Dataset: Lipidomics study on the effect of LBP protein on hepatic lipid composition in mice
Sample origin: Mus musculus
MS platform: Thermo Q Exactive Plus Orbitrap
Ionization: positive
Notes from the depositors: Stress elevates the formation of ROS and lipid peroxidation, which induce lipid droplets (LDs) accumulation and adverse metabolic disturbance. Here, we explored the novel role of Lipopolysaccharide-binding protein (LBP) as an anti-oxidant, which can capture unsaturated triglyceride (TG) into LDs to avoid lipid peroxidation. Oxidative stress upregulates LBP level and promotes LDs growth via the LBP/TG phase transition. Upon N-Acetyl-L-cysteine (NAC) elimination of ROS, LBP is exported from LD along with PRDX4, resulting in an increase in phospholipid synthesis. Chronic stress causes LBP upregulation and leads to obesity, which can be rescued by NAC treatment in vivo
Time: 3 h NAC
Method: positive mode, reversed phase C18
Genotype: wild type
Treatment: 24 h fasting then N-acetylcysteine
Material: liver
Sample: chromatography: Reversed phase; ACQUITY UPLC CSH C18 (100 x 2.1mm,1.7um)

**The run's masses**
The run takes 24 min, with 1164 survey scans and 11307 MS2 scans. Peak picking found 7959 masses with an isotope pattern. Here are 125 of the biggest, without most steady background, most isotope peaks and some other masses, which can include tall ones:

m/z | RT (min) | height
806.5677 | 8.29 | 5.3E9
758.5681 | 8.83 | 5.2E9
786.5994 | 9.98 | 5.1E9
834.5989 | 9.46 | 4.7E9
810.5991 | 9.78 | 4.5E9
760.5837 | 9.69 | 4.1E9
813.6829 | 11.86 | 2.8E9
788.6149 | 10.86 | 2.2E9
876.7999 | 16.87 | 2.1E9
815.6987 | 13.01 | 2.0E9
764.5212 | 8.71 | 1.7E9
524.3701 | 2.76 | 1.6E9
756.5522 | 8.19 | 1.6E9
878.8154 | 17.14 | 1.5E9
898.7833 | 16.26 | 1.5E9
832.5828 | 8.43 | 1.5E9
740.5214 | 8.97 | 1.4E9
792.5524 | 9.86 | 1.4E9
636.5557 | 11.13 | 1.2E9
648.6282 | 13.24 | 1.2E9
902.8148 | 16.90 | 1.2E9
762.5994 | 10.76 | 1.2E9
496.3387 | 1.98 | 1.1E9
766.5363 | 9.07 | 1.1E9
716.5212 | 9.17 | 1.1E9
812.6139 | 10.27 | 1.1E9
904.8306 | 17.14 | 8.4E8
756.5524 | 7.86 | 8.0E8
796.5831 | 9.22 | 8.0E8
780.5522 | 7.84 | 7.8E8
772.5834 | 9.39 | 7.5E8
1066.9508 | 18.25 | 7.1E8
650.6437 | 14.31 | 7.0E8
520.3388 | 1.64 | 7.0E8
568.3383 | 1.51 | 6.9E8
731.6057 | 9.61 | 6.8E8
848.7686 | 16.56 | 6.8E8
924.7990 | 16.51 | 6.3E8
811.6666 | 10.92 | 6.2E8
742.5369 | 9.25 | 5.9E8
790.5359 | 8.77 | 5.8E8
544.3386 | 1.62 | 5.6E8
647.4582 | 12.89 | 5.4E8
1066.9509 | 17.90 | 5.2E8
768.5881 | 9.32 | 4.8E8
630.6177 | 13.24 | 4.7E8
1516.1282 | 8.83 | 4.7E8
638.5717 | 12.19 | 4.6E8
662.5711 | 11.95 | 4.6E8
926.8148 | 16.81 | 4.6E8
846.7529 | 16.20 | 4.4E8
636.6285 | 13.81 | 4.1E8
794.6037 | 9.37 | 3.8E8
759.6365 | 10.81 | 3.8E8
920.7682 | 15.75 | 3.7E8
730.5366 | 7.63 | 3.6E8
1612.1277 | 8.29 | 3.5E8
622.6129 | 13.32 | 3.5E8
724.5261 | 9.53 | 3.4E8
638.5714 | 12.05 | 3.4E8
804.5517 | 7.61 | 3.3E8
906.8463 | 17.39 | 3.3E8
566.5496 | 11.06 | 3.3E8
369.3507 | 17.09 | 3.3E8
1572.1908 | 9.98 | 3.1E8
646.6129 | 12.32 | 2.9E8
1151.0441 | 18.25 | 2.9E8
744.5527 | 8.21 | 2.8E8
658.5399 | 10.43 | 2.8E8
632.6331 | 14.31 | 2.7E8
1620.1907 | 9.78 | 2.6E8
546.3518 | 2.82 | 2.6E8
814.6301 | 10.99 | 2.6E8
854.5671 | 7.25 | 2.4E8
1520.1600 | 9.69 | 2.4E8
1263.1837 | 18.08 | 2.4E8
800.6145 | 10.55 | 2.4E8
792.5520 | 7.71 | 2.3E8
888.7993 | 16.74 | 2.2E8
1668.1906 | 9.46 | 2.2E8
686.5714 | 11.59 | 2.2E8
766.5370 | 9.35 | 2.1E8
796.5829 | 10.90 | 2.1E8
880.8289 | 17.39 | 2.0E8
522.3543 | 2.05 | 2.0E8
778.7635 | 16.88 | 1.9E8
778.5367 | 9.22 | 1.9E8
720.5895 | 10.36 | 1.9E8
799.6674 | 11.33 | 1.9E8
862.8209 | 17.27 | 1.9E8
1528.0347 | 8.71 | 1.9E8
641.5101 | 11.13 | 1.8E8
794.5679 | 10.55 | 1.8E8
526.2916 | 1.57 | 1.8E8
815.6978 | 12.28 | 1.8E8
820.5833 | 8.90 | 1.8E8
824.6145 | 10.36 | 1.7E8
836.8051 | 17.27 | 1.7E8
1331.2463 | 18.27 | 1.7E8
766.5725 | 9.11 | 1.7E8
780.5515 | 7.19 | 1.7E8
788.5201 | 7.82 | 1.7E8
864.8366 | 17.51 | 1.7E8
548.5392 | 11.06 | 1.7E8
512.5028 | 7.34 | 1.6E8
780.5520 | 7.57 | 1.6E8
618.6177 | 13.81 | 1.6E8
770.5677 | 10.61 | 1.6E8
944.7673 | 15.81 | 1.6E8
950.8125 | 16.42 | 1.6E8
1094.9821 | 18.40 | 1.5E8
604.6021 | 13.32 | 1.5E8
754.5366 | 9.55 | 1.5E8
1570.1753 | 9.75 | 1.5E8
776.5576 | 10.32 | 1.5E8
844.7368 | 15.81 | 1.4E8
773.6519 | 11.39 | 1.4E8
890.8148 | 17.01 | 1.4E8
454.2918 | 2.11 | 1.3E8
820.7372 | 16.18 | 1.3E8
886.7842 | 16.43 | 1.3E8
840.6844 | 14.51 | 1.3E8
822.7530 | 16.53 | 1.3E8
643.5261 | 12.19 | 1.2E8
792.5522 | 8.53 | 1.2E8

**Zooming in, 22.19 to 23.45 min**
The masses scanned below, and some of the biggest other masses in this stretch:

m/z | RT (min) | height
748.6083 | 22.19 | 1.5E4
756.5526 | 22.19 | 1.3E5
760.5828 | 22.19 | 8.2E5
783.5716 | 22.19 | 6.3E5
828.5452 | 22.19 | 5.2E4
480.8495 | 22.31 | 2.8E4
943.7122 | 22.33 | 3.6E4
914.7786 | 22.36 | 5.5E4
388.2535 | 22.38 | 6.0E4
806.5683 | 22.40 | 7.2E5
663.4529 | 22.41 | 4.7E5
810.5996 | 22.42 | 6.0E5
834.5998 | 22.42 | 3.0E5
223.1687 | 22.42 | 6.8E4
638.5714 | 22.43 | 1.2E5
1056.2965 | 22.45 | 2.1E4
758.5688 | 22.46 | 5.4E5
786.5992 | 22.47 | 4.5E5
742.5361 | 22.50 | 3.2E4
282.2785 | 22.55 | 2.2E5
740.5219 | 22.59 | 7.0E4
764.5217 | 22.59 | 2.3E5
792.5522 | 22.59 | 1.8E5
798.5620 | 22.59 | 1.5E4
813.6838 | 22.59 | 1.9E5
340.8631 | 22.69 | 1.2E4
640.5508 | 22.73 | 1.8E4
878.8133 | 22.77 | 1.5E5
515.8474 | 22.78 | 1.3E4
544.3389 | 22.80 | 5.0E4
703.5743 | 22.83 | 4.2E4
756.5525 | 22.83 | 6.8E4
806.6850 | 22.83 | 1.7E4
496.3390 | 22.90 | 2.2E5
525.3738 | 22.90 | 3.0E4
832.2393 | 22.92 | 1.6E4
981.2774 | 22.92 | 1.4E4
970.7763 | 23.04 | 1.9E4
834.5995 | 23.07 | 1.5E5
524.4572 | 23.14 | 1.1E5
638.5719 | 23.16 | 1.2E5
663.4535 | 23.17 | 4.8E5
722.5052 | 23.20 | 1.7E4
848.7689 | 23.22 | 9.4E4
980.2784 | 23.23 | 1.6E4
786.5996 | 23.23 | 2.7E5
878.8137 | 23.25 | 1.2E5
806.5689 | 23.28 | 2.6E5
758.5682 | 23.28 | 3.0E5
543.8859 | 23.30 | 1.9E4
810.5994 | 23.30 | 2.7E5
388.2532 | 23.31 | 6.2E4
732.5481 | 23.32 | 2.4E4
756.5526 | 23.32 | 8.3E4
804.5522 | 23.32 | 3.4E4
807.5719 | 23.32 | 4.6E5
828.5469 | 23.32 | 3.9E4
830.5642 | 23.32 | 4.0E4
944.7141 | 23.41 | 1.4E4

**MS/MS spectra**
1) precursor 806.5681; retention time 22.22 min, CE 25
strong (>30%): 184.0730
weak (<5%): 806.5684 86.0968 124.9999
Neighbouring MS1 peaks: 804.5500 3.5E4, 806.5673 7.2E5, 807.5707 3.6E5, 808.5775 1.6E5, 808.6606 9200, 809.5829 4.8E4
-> [M+H]+ of PC 38:6, C46H80NO8P.
Annotated peaks: 184.0730: C5H15NO4P+; 806.5684: C46H81NO8P+ (precursor)

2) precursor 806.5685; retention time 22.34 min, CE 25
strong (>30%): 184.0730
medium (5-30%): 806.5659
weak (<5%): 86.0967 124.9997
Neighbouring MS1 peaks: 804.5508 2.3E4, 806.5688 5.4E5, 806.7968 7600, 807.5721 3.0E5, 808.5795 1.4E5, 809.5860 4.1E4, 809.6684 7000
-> [M+H]+ of PC 38:6, C46H80NO8P.
Annotated peaks: 86.0967: C5H12N+; 184.0730: C5H15NO4P+; 806.5659: C46H81NO8P+ (precursor)

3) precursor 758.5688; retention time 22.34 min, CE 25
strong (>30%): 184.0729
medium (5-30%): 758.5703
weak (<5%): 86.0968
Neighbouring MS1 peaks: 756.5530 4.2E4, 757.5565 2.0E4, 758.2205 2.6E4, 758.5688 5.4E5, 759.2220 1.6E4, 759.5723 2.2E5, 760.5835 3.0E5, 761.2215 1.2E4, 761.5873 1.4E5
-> [M+H]+ of PC 34:2, C42H80NO8P.
Annotated peaks: 184.0729: C5H15NO4P+; 758.5703: C42H81NO8P+ (precursor)

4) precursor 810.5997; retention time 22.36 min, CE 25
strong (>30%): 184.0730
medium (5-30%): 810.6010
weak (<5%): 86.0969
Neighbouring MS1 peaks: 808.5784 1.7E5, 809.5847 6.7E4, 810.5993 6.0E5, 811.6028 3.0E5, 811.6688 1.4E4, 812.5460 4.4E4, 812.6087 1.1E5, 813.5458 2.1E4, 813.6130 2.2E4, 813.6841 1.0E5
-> C46H85NO8P+; most likely C46H84NO8P as [M+H]+. No structure assigned. Likely class: Glycerophospholipids.
Annotated peaks: 184.0730: C5H15NO4P+; 810.6010: C46H85NO8P+ (precursor)

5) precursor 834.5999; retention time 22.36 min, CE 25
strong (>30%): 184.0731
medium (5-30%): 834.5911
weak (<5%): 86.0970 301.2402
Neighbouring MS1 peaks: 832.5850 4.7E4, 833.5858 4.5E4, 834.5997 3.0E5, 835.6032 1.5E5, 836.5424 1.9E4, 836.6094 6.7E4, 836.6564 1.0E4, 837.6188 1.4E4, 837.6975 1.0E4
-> phosphatidylcholine; PC 40:6; C48H84NO8P; [M+H]+. Only the total of carbons and double bonds is known.
Annotated peaks: 184.0731: C5H15NO4P+

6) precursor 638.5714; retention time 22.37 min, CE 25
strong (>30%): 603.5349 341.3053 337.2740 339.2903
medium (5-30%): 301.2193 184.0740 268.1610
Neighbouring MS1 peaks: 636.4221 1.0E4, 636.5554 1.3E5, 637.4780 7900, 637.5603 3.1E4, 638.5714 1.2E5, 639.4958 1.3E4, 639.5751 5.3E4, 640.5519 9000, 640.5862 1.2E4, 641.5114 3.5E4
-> Level 3: DG 36:2 | C39H72O5 | [M+NH4]+.
Annotated peaks: 337.2740: C21H37O3+; 339.2903: C21H39O3+; 341.3053: C21H41O3+; 603.5349: C39H71O4+ loss of H2O + NH3

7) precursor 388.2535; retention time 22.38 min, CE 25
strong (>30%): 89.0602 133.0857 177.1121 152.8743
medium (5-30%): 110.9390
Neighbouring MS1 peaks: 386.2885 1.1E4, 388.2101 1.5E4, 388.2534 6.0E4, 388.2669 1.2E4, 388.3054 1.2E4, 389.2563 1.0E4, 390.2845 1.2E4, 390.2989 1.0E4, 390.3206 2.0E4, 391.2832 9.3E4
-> [M+NH4]+ of C16H34O9, probably Octaethylene glycol, OCCOCCOCCOCCOCCOCCOCCOCCO. Likely class: Organooxygen compounds.
Candidates for C16H34O9 [M+NH4]+, with the chance of each: Octaethylene glycol, OCCOCCOCCOCCOCCOCCOCCOCCO 0.76; not listed 0.24
Annotated peaks: 89.0602: C4H9O2+ from *CCOCCO; 133.0857: C6H13O3+ from *CCOCCOCCO; 177.1121: C8H17O4+ from *CCOCCOCCOCCO

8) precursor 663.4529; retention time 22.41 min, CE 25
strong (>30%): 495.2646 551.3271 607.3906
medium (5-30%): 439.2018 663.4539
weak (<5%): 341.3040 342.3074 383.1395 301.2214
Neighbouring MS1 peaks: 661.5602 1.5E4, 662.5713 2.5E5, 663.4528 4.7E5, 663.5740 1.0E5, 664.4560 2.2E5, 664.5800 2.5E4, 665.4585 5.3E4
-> Level 2: Tris(2,4-di-tert-butylphenyl)phosphate | C42H63O4P | [M+H]+ | CC(C)(C)c1ccc(OP(=O)(Oc2ccc(C(C)(C)C)cc2C(C)(C)C)Oc2ccc(C(C)(C)C)cc2C(C)(C)C)c(C(C)(C)C)c1. (Organic acids and derivatives > Organic phosphoric acids and derivatives).
Annotated peaks: 495.2646: C30H40O4P+ loss of C12H24; 551.3271: C34H48O4P+ loss of C8H16; 607.3906: C38H56O4P+ loss of C4H8; 663.4539: C42H64O4P+ (precursor)

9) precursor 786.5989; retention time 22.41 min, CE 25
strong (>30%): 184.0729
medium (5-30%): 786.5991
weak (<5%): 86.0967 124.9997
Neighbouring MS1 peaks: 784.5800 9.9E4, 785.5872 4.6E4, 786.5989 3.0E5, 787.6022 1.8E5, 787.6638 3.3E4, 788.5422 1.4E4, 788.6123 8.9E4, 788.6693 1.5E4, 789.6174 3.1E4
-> The ion is C44H85NO8P+. Likely class: Glycerophospholipids.
Annotated peaks: 184.0729: C5H15NO4P+; 786.5991: C44H85NO8P+ (precursor)

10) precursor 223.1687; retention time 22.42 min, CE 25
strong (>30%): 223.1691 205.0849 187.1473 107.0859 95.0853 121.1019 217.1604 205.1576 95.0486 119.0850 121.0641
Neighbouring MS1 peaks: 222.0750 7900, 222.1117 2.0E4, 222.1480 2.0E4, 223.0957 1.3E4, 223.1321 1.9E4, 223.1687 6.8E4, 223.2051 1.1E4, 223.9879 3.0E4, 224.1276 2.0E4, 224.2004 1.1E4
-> Tentative composition C14H23O2+.
Candidates for C14H22O2 [M+H]+, with the chance of each: R-cucujolide V, CC1CCCC=CCC=CCCCC(=O)O1 0.16; 5-[(4-propan-2-ylcyclohexen-1-yl)methyl]oxolan-2-one, CC(C)C1CC=C(CC2CCC(=O)O2)CC1 0.11; 13-ethyl-1-oxacyclotrideca-6,9-dien-2-one, CCC1CCC=CCC=CCCCC(=O)O1 0.08; not listed 0.65
Annotated peaks: 95.0486: C6H7O+ loss of C8H16O; 95.0853: C7H11+ loss of C7H12O2; 107.0859: C8H11+ loss of C6H12O2; 119.0850: C9H11+ loss of C5H12O2; 121.0641: C8H9O+ loss of C6H14O; 121.1019: C9H13+ loss of C5H10O2; 223.1691: C14H23O2+ (precursor)

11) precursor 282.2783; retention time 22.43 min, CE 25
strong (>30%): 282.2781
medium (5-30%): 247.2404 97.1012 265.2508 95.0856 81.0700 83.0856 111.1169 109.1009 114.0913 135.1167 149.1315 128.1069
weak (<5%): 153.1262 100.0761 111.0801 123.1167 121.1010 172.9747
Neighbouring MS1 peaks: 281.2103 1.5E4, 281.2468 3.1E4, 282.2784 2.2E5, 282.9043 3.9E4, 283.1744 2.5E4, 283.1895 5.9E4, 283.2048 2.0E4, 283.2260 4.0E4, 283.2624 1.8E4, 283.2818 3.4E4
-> The ion is C18H36NO+. Likely class: Fatty Acyls.
Annotated peaks: 81.0700: C6H9+; 83.0856: C6H11+ loss of C12H25NO; 95.0856: C7H11+ loss of C11H25NO; 97.1012: C7H13+ loss of C11H23NO; 100.0761: C5H10NO+ loss of C13H26; 109.1009: C8H13+ loss of C10H23NO; 111.0801: C7H11O+ loss of C11H25N; 111.1169: C8H15+ loss of C10H21NO; 114.0913: C6H12NO+ loss of C12H24; 121.1010: C9H13+; 123.1167: C9H15+ loss of C9H21NO; 128.1069: C7H14NO+ loss of C11H22; 135.1167: C10H15+; 282.2781: C18H36NO+ (precursor)

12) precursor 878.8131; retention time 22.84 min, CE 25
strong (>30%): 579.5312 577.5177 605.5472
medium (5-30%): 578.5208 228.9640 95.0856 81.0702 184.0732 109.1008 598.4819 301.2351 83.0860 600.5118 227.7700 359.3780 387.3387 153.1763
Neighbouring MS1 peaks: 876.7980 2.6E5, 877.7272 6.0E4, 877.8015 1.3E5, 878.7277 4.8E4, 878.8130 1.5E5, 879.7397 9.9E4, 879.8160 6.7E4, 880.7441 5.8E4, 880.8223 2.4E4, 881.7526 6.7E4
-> Tentative composition C55H108NO6+. This spectrum alone may not be enough to confirm it.

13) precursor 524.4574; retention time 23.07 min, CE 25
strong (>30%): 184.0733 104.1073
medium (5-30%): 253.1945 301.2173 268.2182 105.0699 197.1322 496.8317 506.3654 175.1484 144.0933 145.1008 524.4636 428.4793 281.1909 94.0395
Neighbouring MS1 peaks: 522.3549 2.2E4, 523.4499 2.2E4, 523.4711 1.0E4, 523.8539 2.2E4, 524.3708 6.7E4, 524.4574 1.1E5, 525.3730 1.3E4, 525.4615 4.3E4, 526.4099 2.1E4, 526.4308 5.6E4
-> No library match. No formula scored well. By mass alone: 145.1008 C11H13+, 105.0699 C8H9+, 104.1073 C5H14NO+, 94.0395 C4H4N3+.

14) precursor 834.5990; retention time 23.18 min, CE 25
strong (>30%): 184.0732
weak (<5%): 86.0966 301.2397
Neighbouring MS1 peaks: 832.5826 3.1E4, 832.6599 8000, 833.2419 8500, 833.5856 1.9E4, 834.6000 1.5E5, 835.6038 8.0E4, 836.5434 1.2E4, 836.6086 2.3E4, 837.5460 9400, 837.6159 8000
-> Fragments are those of a phosphatidylcholine. Mass fits PC 40:6, C48H84NO8P, as [M+H]+.
Annotated peaks: 184.0732: C5H15NO4P+

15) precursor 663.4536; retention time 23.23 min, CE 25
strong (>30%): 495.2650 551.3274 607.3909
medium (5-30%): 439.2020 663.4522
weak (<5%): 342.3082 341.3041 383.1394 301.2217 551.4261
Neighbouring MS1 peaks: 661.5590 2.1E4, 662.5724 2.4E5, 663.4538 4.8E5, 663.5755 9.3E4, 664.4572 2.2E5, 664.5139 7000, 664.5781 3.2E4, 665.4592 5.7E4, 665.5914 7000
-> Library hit: Tris(2,4-di-tert-butylphenyl)phosphate; C42H63O4P; [M+H]+; CC(C)(C)c1ccc(OP(=O)(Oc2ccc(C(C)(C)C)cc2C(C)(C)C)Oc2ccc(C(C)(C)C)cc2C(C)(C)C)c(C(C)(C)C)c1. Class: Organic phosphoric acids and derivatives.
Annotated peaks: 439.2020: C26H32O4P+; 495.2650: C30H40O4P+ loss of C12H24; 551.3274: C34H48O4P+ loss of C8H16; 607.3909: C38H56O4P+ loss of C4H8; 663.4522: C42H64O4P+ (precursor)

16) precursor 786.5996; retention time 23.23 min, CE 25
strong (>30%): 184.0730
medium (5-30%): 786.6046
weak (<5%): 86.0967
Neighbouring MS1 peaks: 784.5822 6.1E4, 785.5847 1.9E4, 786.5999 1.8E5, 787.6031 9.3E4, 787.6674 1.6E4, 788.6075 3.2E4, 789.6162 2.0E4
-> The ion is C44H85NO8P+. Likely class: Glycerophospholipids.
Annotated peaks: 184.0730: C5H15NO4P+; 786.6046: C44H85NO8P+ (precursor)

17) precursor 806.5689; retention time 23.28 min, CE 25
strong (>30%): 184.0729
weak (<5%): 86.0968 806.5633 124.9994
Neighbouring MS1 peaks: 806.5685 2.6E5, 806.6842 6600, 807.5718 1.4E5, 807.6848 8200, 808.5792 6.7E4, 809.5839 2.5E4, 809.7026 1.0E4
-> [M+H]+ of PC 38:6, C46H80NO8P.
Annotated peaks: 86.0968: C5H12N+; 184.0729: C5H15NO4P+; 806.5633: C46H81NO8P+ (precursor)

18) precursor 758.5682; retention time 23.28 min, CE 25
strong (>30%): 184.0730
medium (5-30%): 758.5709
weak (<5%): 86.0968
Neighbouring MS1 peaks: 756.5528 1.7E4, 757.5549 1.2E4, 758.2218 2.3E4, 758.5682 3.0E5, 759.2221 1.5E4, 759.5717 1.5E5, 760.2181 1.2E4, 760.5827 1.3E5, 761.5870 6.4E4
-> [M+H]+ of PC 34:2, C42H80NO8P.
Annotated peaks: 184.0730: C5H15NO4P+; 758.5709: C42H81NO8P+ (precursor)

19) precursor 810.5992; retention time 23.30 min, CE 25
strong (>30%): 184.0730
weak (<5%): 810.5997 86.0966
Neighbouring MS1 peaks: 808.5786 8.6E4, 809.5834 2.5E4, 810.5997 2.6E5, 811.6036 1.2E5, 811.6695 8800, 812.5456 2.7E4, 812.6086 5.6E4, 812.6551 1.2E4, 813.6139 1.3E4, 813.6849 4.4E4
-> C46H85NO8P+; most likely C46H84NO8P as [M+H]+. No structure assigned. Likely class: Glycerophospholipids.
Annotated peaks: 86.0966: C5H12N+; 184.0730: C5H15NO4P+; 810.5997: C46H85NO8P+ (precursor)

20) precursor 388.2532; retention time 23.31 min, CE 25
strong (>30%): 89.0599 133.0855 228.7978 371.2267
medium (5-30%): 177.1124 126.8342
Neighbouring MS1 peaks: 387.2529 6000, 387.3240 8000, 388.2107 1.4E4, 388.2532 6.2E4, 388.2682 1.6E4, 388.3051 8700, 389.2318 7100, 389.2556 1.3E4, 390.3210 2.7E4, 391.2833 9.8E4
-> Octaethylene glycol, OCCOCCOCCOCCOCCOCCOCCOCCO or a close isomer (C16H34O9, [M+NH4]+). Likely class: Organooxygen compounds.
Candidates for C16H34O9 [M+NH4]+, with the chance of each: Octaethylene glycol, OCCOCCOCCOCCOCCOCCOCCOCCO 0.44; not listed 0.56
Annotated peaks: 89.0599: C4H9O2+; 133.0855: C6H13O3+; 177.1124: C8H17O4+; 371.2267: C16H35O9+ loss of NH3

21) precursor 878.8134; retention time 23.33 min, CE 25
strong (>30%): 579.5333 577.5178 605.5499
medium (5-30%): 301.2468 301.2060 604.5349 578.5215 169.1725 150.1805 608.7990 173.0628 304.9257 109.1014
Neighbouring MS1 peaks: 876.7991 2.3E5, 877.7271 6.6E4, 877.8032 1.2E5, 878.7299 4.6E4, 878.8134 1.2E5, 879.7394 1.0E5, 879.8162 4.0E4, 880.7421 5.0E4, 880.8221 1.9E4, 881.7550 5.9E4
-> triacylglycerol; TG 52:1; C55H104O6; [M+NH4]+.
Annotated peaks: 109.1014: C8H13+; 577.5178: C37H69O4+; 579.5333: C37H71O4+; 605.5499: C39H73O4+

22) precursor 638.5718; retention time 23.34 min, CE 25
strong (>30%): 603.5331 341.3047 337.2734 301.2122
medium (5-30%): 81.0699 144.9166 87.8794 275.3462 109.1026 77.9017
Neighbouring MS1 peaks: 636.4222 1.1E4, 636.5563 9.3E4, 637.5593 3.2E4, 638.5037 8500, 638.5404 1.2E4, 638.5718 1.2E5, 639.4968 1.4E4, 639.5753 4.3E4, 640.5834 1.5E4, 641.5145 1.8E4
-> The fragments point to diacylglycerol: DG 18:0_18:2, C39H72O5, [M+NH4]+.
Annotated peaks: 81.0699: C6H9+; 337.2734: C21H37O3+; 341.3047: C21H41O3+; 603.5331: C39H71O4+ loss of H2O + NH3

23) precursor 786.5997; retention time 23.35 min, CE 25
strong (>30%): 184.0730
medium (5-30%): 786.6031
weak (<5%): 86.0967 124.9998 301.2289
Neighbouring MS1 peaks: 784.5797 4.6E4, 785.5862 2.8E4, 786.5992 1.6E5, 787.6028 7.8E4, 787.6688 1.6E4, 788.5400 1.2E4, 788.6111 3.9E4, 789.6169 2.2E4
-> The ion is C44H85NO8P+. Likely class: Glycerophospholipids.
Annotated peaks: 184.0730: C5H15NO4P+; 786.6031: C44H85NO8P+ (precursor)

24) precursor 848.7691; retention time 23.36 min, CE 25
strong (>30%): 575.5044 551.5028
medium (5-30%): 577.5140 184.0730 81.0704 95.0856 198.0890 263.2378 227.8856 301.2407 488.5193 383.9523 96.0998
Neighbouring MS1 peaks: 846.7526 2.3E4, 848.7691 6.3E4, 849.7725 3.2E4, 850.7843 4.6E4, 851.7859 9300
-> Level 3: TG 50:2 | C53H98O6 | [M+NH4]+. Only the total of carbons and double bonds is known.
Annotated peaks: 81.0704: C6H9+; 95.0856: C7H11+; 198.0890: C10H14O4+•; 263.2378: C18H31O+; 488.5193: C34H66N+; 551.5028: C35H67O4+; 575.5044: C37H67O4+

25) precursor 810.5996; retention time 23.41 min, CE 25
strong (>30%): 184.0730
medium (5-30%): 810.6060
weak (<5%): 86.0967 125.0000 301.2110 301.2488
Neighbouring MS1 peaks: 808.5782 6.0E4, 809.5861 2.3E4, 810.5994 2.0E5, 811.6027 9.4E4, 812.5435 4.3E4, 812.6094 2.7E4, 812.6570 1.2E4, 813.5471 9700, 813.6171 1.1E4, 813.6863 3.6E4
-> Lipid: PC 38:4 (C46H84NO8P, [M+H]+).
Annotated peaks: 86.0967: C5H12N+; 184.0730: C5H15NO4P+; 810.6060: C46H85NO8P+ (precursor)

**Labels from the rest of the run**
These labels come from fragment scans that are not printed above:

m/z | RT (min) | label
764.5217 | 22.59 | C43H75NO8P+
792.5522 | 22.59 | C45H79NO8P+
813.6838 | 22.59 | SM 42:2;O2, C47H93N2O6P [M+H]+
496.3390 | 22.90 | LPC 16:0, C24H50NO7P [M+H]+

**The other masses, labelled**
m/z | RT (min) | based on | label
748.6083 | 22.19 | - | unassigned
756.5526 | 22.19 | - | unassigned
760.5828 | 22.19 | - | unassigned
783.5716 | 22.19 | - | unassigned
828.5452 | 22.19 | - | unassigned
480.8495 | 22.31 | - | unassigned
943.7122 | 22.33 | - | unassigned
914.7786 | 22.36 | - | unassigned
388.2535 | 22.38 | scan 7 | likely Octaethylene glycol, C16H34O9 [M+NH4]+, usually a lab contaminant
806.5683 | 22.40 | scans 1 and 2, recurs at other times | PC 38:6, C46H80NO8P [M+H]+ (perhaps background, or a peak's tail)
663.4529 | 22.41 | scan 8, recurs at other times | putatively Tris(2,4-di-tert-butylphenyl)phosphate, C42H63O4P [M+H]+, usually a lab contaminant (perhaps background, or a peak's tail)
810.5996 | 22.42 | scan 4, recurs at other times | probably C46H84NO8P [M+H]+ (perhaps background, or a peak's tail)
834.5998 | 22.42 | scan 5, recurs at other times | PC 40:6, C48H84NO8P [M+H]+ (perhaps background, or a peak's tail)
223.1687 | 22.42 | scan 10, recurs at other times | tentatively C14H23O2+ (perhaps background, or a peak's tail)
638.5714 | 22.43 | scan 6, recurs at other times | DG 36:2, C39H72O5 [M+NH4]+ (perhaps background, or a peak's tail)
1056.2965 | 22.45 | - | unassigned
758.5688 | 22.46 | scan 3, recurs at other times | PC 34:2, C42H80NO8P [M+H]+ (perhaps background, or a peak's tail)
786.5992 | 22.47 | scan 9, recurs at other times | C44H85NO8P+ (perhaps background, or a peak's tail)
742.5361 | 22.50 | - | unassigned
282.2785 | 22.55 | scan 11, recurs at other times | C18H36NO+ (perhaps background, or a peak's tail)
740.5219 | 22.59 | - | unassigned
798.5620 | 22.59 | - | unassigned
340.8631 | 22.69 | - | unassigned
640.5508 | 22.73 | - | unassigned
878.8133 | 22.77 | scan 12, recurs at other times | tentatively C55H108NO6+ (perhaps background, or a peak's tail)
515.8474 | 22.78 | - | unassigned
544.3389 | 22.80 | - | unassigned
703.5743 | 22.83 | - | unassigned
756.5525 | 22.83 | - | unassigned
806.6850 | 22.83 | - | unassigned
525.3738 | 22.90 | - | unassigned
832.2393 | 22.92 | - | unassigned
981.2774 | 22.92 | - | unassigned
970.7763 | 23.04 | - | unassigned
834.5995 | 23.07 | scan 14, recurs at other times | PC 40:6, C48H84NO8P [M+H]+ (perhaps background, or a peak's tail)
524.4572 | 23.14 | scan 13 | unassigned
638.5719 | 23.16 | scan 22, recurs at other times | DG 18:0_18:2, C39H72O5 [M+NH4]+ (perhaps background, or a peak's tail)
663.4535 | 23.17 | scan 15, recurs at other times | putatively Tris(2,4-di-tert-butylphenyl)phosphate, C42H63O4P [M+H]+, usually a lab contaminant (perhaps background, or a peak's tail)
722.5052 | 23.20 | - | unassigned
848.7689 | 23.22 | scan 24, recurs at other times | TG 50:2, C53H98O6 [M+NH4]+ (perhaps background, or a peak's tail)
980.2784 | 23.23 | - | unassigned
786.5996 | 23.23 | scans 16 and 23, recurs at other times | C44H85NO8P+ (perhaps background, or a peak's tail)
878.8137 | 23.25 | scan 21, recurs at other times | TG 52:1, C55H104O6 [M+NH4]+ (perhaps background, or a peak's tail)
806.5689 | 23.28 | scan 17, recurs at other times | PC 38:6, C46H80NO8P [M+H]+ (perhaps background, or a peak's tail)
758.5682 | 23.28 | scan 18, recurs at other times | PC 34:2, C42H80NO8P [M+H]+ (perhaps background, or a peak's tail)
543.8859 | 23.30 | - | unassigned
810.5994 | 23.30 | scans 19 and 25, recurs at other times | PC 38:4, C46H84NO8P [M+H]+ (perhaps background, or a peak's tail)
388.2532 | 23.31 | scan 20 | Octaethylene glycol or an isomer, C16H34O9 [M+NH4]+, usually a lab contaminant
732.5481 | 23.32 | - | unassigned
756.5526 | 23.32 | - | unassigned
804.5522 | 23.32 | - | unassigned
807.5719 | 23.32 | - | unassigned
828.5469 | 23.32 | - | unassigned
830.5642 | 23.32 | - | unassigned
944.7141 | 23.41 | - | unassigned